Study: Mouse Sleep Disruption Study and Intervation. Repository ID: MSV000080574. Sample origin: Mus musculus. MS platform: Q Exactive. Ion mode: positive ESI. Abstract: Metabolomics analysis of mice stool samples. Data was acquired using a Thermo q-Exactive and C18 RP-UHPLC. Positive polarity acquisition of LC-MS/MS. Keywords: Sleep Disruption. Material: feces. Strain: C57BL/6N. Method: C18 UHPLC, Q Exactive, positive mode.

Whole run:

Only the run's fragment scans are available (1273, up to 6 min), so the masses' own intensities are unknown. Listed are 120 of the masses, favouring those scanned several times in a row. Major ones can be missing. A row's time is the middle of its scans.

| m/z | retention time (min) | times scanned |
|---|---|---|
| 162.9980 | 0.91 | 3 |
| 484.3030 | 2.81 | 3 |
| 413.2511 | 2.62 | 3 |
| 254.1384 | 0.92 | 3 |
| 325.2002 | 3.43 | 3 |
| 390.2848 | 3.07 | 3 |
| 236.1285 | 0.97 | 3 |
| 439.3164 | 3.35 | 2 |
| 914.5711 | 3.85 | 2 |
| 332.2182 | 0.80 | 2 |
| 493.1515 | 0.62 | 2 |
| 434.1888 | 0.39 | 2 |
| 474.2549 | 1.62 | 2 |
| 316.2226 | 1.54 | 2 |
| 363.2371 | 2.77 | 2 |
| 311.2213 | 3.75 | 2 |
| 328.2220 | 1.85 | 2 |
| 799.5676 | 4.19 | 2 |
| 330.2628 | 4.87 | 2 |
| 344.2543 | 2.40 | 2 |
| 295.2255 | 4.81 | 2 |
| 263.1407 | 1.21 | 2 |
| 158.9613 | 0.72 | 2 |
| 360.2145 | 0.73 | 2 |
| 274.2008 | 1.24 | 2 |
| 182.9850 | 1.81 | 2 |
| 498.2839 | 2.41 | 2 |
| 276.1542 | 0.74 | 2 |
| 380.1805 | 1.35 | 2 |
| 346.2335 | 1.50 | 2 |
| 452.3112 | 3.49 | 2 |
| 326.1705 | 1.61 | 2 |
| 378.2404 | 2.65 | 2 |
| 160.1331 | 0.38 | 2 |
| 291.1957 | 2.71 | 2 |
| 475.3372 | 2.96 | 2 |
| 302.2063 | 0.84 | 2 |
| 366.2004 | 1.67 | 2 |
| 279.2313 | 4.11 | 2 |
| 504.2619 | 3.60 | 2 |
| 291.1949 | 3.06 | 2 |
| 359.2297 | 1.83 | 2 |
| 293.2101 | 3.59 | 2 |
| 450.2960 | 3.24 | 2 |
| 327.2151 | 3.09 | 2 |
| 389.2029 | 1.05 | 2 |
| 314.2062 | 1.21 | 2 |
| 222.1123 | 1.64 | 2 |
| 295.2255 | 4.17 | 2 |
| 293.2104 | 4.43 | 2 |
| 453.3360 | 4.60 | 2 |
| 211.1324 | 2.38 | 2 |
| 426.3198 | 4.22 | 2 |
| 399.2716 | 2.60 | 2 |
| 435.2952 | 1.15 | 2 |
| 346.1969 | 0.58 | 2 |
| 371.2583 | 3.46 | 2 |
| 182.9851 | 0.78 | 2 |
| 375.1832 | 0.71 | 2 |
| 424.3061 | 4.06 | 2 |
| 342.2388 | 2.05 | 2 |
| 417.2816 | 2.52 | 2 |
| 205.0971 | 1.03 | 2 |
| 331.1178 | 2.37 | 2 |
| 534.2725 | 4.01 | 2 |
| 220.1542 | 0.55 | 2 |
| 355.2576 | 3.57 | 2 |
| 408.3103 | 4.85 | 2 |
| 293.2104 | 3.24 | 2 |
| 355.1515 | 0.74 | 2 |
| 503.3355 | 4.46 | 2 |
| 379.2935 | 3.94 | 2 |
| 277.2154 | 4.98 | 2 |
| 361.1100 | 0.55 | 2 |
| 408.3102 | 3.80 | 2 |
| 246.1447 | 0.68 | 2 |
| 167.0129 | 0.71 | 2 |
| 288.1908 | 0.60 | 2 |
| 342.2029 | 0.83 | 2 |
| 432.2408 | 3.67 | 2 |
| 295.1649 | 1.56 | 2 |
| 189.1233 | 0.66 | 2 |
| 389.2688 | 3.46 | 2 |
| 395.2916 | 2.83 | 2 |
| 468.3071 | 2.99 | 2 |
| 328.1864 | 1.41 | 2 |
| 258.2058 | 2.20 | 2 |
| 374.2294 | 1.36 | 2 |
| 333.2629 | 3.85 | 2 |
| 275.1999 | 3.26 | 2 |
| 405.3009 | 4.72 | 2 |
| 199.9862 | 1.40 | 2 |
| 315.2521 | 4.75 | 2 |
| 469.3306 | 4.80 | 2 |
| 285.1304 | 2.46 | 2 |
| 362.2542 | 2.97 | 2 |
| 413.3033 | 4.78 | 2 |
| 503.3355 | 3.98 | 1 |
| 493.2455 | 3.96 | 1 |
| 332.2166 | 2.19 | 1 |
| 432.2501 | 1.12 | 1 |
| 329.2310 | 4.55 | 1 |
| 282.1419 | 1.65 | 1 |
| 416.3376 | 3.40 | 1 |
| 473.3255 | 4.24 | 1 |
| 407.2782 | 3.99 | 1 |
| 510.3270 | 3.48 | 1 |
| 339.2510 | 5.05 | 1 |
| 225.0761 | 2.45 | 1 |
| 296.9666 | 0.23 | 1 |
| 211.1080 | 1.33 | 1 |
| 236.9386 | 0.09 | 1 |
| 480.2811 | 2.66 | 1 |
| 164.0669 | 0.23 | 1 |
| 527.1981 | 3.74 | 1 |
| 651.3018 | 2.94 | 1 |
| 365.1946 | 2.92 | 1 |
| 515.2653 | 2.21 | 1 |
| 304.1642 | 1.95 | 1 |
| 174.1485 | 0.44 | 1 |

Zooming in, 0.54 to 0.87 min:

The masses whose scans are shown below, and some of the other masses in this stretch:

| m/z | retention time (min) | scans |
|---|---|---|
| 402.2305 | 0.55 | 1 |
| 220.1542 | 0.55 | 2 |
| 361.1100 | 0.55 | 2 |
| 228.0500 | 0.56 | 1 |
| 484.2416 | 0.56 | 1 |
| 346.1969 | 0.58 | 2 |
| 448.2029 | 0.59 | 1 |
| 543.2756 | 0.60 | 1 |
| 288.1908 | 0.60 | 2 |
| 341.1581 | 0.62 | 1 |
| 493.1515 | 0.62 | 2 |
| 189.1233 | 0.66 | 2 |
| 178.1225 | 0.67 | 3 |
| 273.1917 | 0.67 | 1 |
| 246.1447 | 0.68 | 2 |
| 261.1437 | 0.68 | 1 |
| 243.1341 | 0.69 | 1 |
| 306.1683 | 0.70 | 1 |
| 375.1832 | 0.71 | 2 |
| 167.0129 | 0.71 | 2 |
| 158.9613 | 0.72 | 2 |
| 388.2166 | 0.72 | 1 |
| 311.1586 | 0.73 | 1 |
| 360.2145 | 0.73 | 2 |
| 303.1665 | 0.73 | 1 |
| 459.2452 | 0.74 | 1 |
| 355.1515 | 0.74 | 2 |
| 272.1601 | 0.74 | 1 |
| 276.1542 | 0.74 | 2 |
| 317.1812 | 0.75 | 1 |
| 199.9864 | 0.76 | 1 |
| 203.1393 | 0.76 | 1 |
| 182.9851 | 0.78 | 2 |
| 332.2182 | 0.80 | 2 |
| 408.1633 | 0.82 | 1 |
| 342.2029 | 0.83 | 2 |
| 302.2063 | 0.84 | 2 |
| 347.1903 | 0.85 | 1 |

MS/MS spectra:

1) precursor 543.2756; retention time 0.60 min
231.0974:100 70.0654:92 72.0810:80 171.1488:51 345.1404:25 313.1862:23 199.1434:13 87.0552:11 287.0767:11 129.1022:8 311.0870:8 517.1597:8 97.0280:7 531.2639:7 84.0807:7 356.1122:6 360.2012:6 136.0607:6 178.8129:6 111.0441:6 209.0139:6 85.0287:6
Candidate ion formulas, none certain: C22H43N2O13+, score 0.10. Small ions: 87.0552 C3H7N2O+, 85.0287 C4H5O2+, 84.0807 C5H10N+, 72.0810 C4H10N+, 70.0654 C4H8N+.

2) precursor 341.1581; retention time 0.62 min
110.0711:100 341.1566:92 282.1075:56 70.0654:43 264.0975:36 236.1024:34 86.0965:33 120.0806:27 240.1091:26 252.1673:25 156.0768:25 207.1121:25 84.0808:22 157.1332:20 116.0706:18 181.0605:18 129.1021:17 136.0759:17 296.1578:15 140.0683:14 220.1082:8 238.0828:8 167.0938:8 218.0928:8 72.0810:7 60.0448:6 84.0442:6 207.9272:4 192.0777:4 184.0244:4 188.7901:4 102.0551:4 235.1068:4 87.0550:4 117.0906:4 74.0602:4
Small ions: 136.0759 C8H10NO+, 120.0806 C8H10N+, 116.0706 C5H10NO2+, 86.0965 C5H12N+, 84.0808 C5H10N+, 84.0442 C4H6NO+, 72.0810 C4H10N+, 70.0654 C4H8N+, 60.0448 C2H6NO+.

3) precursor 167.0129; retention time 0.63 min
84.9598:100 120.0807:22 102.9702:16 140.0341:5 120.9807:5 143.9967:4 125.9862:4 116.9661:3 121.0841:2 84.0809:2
Reads as calcium adduct ion (CaC5H7N2O2+). Estimated probability 0.86.

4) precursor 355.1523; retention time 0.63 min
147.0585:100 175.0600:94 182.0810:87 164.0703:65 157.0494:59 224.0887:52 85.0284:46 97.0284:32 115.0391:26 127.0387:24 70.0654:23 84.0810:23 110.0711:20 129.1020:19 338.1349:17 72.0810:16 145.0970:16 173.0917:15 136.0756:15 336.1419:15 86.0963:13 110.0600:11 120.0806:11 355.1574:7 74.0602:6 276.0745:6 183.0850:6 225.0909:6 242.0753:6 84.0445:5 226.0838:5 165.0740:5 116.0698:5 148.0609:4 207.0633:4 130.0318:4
Small ions: 173.0917 C7H13N2O3+, 120.0806 C8H10N+, 115.0391 C5H7O3+, 86.0963 C5H12N+, 85.0284 C4H5O2+, 84.0810 C5H10N+, 84.0445 C4H6NO+, 74.0602 C3H8NO+, 72.0810 C4H10N+, 70.0654 C4H8N+.

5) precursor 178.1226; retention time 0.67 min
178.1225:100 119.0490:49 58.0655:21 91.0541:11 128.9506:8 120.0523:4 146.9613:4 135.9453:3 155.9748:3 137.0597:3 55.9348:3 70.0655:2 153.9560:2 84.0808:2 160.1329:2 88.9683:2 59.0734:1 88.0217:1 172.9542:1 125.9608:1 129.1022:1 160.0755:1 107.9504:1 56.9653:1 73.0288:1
Likely trimethyl(phenacyl)azanium, C[N+](C)(C)CC(=O)c1ccccc1 (C11H16NO, [M]+). Estimated probability 0.75.
Assigned peaks:
  m/z 58.0655 C3H8N+ dimethyliminium
  m/z 70.0655 C4H8N+
  m/z 91.0541 C7H7+ (loss of C4H9NO)
  m/z 119.0490 C8H7O+ (piece *CC(=O)c1ccccc1)
  m/z 178.1225 C11H16NO+ (precursor)
Possible structures for C11H16NO [M]+ (probability):
  trimethyl(phenacyl)azanium, C[N+](C)(C)CC(=O)c1ccccc1 75%
  not listed 25%

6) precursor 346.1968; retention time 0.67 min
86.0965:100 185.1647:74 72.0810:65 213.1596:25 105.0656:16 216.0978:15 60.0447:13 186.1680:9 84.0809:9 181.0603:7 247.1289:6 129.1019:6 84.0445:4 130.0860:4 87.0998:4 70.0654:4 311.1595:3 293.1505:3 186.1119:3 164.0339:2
C15H28N3O6+; most likely C15H27N3O6 as [M+H]+. No structure assigned. Estimated probability 1.00. Class: Polypeptides.
Assigned peaks:
  m/z 60.0447 C2H6NO+
  m/z 72.0810 C4H10N+
  m/z 84.0445 C4H6NO+
  m/z 84.0809 C5H10N+
  m/z 86.0965 C5H12N+
  m/z 105.0656 C3H9N2O2+
  m/z 129.1019 C6H13N2O+
  m/z 130.0860 C6H12NO2+
  m/z 181.0603 C8H9N2O3+
  m/z 185.1647 C10H21N2O+
  m/z 213.1596 C11H21N2O2+
  m/z 216.0978 C8H14N3O4+
  m/z 247.1289 C10H19N2O5+ (loss of C5H9NO)
Possible structures for C15H27N3O6 [M+H]+ (probability):
  Val-Leu-Asp, CC(C)CC(NC(=O)C(N)C(C)C)C(=O)NC(CC(=O)O)C(=O)O 11%
  Val-Ile-Asp, CCC(C)C(NC(=O)C(N)C(C)C)C(=O)NC(CC(=O)O)C(=O)O 5%
  Leu-Val-Asp, CC(C)CC(N)C(=O)NC(C(=O)NC(CC(=O)O)C(=O)O)C(C)C 3%
  not listed 81%

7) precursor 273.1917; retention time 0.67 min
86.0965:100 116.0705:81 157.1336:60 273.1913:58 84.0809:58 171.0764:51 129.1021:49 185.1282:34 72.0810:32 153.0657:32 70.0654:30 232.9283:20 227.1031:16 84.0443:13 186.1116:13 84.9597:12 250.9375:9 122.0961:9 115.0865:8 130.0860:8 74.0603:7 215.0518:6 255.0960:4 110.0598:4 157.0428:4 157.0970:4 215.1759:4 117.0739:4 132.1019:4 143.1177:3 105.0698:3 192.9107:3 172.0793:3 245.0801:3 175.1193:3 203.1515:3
Candidate ion formulas, none certain: C12H25N4O3+, score 0.33. Small ions: 122.0961 C8H12N+, 116.0705 C5H10NO2+, 115.0865 C5H11N2O+, 86.0965 C5H12N+, 84.0809 C5H10N+, 84.0443 C4H6NO+, 74.0603 C3H8NO+, 72.0810 C4H10N+, 70.0654 C4H8N+.

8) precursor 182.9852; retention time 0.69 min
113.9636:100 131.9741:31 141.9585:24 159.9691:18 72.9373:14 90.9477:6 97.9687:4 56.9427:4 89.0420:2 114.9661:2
Reads as inorganic or metal-containing ion. Estimated probability 0.80.

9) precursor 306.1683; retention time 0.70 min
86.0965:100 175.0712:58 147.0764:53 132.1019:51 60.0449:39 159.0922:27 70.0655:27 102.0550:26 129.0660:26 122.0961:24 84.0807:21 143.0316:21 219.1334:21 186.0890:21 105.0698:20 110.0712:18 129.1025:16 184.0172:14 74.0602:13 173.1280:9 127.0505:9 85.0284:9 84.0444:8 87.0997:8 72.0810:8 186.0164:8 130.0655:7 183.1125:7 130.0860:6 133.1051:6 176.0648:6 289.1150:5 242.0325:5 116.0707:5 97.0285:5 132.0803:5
Small ions: 130.0655 C9H8N+, 129.1025 C6H13N2O+, 122.0961 C8H12N+, 105.0698 C8H9+, 102.0550 C4H8NO2+, 86.0965 C5H12N+, 85.0284 C4H5O2+, 84.0807 C5H10N+, 84.0444 C4H6NO+, 74.0602 C3H8NO+, 72.0810 C4H10N+, 70.0655 C4H8N+, 60.0449 C2H6NO+.

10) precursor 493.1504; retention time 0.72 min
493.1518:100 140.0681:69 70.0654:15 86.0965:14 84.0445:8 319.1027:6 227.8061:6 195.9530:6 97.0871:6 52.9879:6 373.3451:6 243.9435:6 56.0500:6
Small ions: 86.0965 C5H12N+, 84.0445 C4H6NO+, 70.0654 C4H8N+, 56.0500 C3H6N+.

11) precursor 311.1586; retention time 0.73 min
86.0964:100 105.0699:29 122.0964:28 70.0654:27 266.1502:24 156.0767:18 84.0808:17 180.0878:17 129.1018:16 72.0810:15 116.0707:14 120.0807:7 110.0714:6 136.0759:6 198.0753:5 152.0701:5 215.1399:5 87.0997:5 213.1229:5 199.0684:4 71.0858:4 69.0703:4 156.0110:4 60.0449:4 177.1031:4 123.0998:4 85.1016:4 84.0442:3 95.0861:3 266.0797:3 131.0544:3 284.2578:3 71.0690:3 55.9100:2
Ion formula probably C15H23N2O5+. A better scan would help confirm this. Estimated probability 0.71.
Assigned peaks:
  m/z 69.0703 C5H9+
  m/z 70.0654 C4H8N+
  m/z 71.0858 C5H11+
  m/z 72.0810 C4H10N+
  m/z 84.0808 C5H10N+
  m/z 86.0964 C5H12N+
  m/z 105.0699 C8H9+
  m/z 116.0707 C5H10NO2+
  m/z 120.0807 C8H10N+
  m/z 122.0964 C8H12N+
  m/z 129.1018 C6H13N2O+
  m/z 136.0759 C8H10NO+
  m/z 152.0701 C8H10NO2+
  m/z 198.0753 C9H12NO4+
  m/z 213.1229 C10H17N2O3+ (loss of C5H6O2)
  m/z 215.1399 C10H19N2O3+ (loss of C5H4O2)

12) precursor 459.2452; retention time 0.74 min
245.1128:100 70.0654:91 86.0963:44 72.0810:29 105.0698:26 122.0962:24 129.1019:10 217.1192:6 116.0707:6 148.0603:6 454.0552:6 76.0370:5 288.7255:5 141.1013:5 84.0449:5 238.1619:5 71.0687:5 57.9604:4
C20H35N4O8+; most likely C20H34N4O8 as [M+H]+. No structure assigned. Estimated probability 0.90. Class: Polypeptides.
Assigned peaks:
  m/z 70.0654 C4H8N+
  m/z 72.0810 C4H10N+
  m/z 84.0449 C4H6NO+
  m/z 86.0963 C5H12N+
  m/z 105.0698 C8H9+
  m/z 116.0707 C5H10NO2+
  m/z 122.0962 C8H12N+
  m/z 129.1019 C6H13N2O+
  m/z 141.1013 C7H13N2O+
  m/z 148.0603 C5H10NO4+
  m/z 217.1192 C9H17N2O4+
  m/z 245.1128 C10H17N2O5+

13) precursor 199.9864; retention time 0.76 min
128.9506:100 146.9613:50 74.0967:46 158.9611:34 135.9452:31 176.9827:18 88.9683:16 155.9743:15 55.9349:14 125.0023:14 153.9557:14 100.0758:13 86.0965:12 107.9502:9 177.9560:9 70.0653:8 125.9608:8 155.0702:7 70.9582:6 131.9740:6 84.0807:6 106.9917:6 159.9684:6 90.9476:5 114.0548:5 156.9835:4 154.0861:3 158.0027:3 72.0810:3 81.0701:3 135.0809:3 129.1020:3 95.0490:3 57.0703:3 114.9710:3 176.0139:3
Reads as inorganic or metal-containing ion. Estimated probability 0.80.

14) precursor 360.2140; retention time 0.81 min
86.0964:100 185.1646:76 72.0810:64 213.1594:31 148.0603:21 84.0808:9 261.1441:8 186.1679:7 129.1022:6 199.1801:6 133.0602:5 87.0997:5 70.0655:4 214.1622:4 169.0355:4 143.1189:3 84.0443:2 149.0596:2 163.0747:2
[M+H]+ of C16H29N3O6; a weak lead is Leu-Val-Glu, CC(C)CC(N)C(=O)NC(C(=O)NC(CCC(=O)O)C(=O)O)C(C)C or something close to it. Estimated probability 0.51. Class: Polypeptides.
Assigned peaks:
  m/z 70.0655 C4H8N+
  m/z 72.0810 C4H10N+
  m/z 84.0808 C5H10N+
  m/z 86.0964 C5H12N+
  m/z 129.1022 C6H13N2O+
  m/z 133.0602 C4H9N2O3+
  m/z 148.0603 C5H10NO4+
  m/z 185.1646 C10H21N2O+
  m/z 199.1801 C11H23N2O+
  m/z 213.1594 C11H21N2O2+
  m/z 261.1441 C11H21N2O5+ (loss of C5H9NO)
Possible structures for C16H29N3O6 [M+H]+ (probability):
  Leu-Val-Glu, CC(C)CC(N)C(=O)NC(C(=O)NC(CCC(=O)O)C(=O)O)C(C)C 8%
  Val-Leu-Glu, CC(C)CC(NC(=O)C(N)C(C)C)C(=O)NC(CCC(=O)O)C(=O)O 6%
  not listed 86%

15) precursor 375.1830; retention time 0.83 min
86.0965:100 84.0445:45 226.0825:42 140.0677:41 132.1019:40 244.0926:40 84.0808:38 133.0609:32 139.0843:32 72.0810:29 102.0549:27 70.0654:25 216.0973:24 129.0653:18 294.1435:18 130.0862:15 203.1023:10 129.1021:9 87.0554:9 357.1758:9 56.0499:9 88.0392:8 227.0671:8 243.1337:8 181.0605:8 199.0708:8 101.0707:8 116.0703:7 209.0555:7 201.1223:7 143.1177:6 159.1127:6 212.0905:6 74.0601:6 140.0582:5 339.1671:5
Small ions: 129.0653 C5H9N2O2+, 116.0703 C5H10NO2+, 102.0549 C4H8NO2+, 101.0707 C4H9N2O+, 88.0392 C3H6NO2+, 87.0554 C3H7N2O+, 86.0965 C5H12N+, 84.0808 C5H10N+, 84.0445 C4H6NO+, 74.0601 C3H8NO+, 72.0810 C4H10N+, 70.0654 C4H8N+, 56.0499 C3H6N+.

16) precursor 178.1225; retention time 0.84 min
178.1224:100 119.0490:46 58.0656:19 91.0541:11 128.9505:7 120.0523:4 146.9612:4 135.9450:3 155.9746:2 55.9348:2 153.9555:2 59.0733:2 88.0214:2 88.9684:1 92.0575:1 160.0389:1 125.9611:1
Likely trimethyl(phenacyl)azanium, C[N+](C)(C)CC(=O)c1ccccc1 (C11H16NO, [M]+). Estimated probability 0.75.
Assigned peaks:
  m/z 58.0656 C3H8N+ dimethyliminium
  m/z 91.0541 C7H7+ (loss of C4H9NO)
  m/z 119.0490 C8H7O+ (piece *CC(=O)c1ccccc1)
  m/z 178.1224 C11H16NO+ (precursor)
Possible structures for C11H16NO [M]+ (probability):
  trimethyl(phenacyl)azanium, C[N+](C)(C)CC(=O)c1ccccc1 75%
  not listed 25%

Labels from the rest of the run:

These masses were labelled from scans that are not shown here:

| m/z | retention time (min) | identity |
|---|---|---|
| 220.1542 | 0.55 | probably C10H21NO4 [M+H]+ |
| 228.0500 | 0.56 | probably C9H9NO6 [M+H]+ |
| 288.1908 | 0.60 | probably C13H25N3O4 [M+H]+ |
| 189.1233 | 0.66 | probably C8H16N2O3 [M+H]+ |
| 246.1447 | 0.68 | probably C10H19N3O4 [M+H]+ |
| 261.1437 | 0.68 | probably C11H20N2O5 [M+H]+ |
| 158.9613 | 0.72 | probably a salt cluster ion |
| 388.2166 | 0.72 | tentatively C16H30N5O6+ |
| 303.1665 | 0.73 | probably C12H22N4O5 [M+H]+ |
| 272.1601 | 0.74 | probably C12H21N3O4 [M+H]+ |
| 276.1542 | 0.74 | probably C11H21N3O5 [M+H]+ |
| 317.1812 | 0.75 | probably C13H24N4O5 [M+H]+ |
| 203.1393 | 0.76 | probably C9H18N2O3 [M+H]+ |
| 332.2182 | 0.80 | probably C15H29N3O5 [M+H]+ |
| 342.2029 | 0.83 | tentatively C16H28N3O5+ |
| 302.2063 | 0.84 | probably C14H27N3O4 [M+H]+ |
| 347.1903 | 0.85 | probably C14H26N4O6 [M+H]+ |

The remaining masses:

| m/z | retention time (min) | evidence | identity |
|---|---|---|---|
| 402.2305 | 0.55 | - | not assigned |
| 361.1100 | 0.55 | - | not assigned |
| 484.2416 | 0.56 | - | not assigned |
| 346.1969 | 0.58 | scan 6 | probably C15H27N3O6 [M+H]+ |
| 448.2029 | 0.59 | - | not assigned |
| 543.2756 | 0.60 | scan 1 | not assigned |
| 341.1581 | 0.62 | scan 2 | not assigned |
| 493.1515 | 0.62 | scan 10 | not assigned |
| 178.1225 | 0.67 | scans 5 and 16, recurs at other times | likely trimethyl(phenacyl)azanium, C11H16NO [M]+ (perhaps background, or a peak's tail) |
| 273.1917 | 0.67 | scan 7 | not assigned |
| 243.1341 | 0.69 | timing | probably [M+H-H2O]+ of the molecule that gives 261.1437 (C11H20N2O5) |
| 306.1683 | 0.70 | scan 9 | not assigned |
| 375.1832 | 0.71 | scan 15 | not assigned |
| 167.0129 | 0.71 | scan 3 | probably a calcium adduct ion |
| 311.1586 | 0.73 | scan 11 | tentatively C15H23N2O5+ |
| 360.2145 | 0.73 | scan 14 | tentatively Leu-Val-Glu or an isomer, C16H29N3O6 [M+H]+ |
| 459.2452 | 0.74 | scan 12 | probably C20H34N4O8 [M+H]+ |
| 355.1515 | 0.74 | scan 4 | not assigned |
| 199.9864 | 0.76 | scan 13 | probably an inorganic or metal-containing ion |
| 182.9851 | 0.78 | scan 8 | probably an inorganic or metal-containing ion |
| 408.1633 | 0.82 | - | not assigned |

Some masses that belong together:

- At 0.68 min, 2 masses probably come from one molecule, C11H20N2O5: 261.1437 [M+H]+ and 243.1341 [M+H-H2O]+.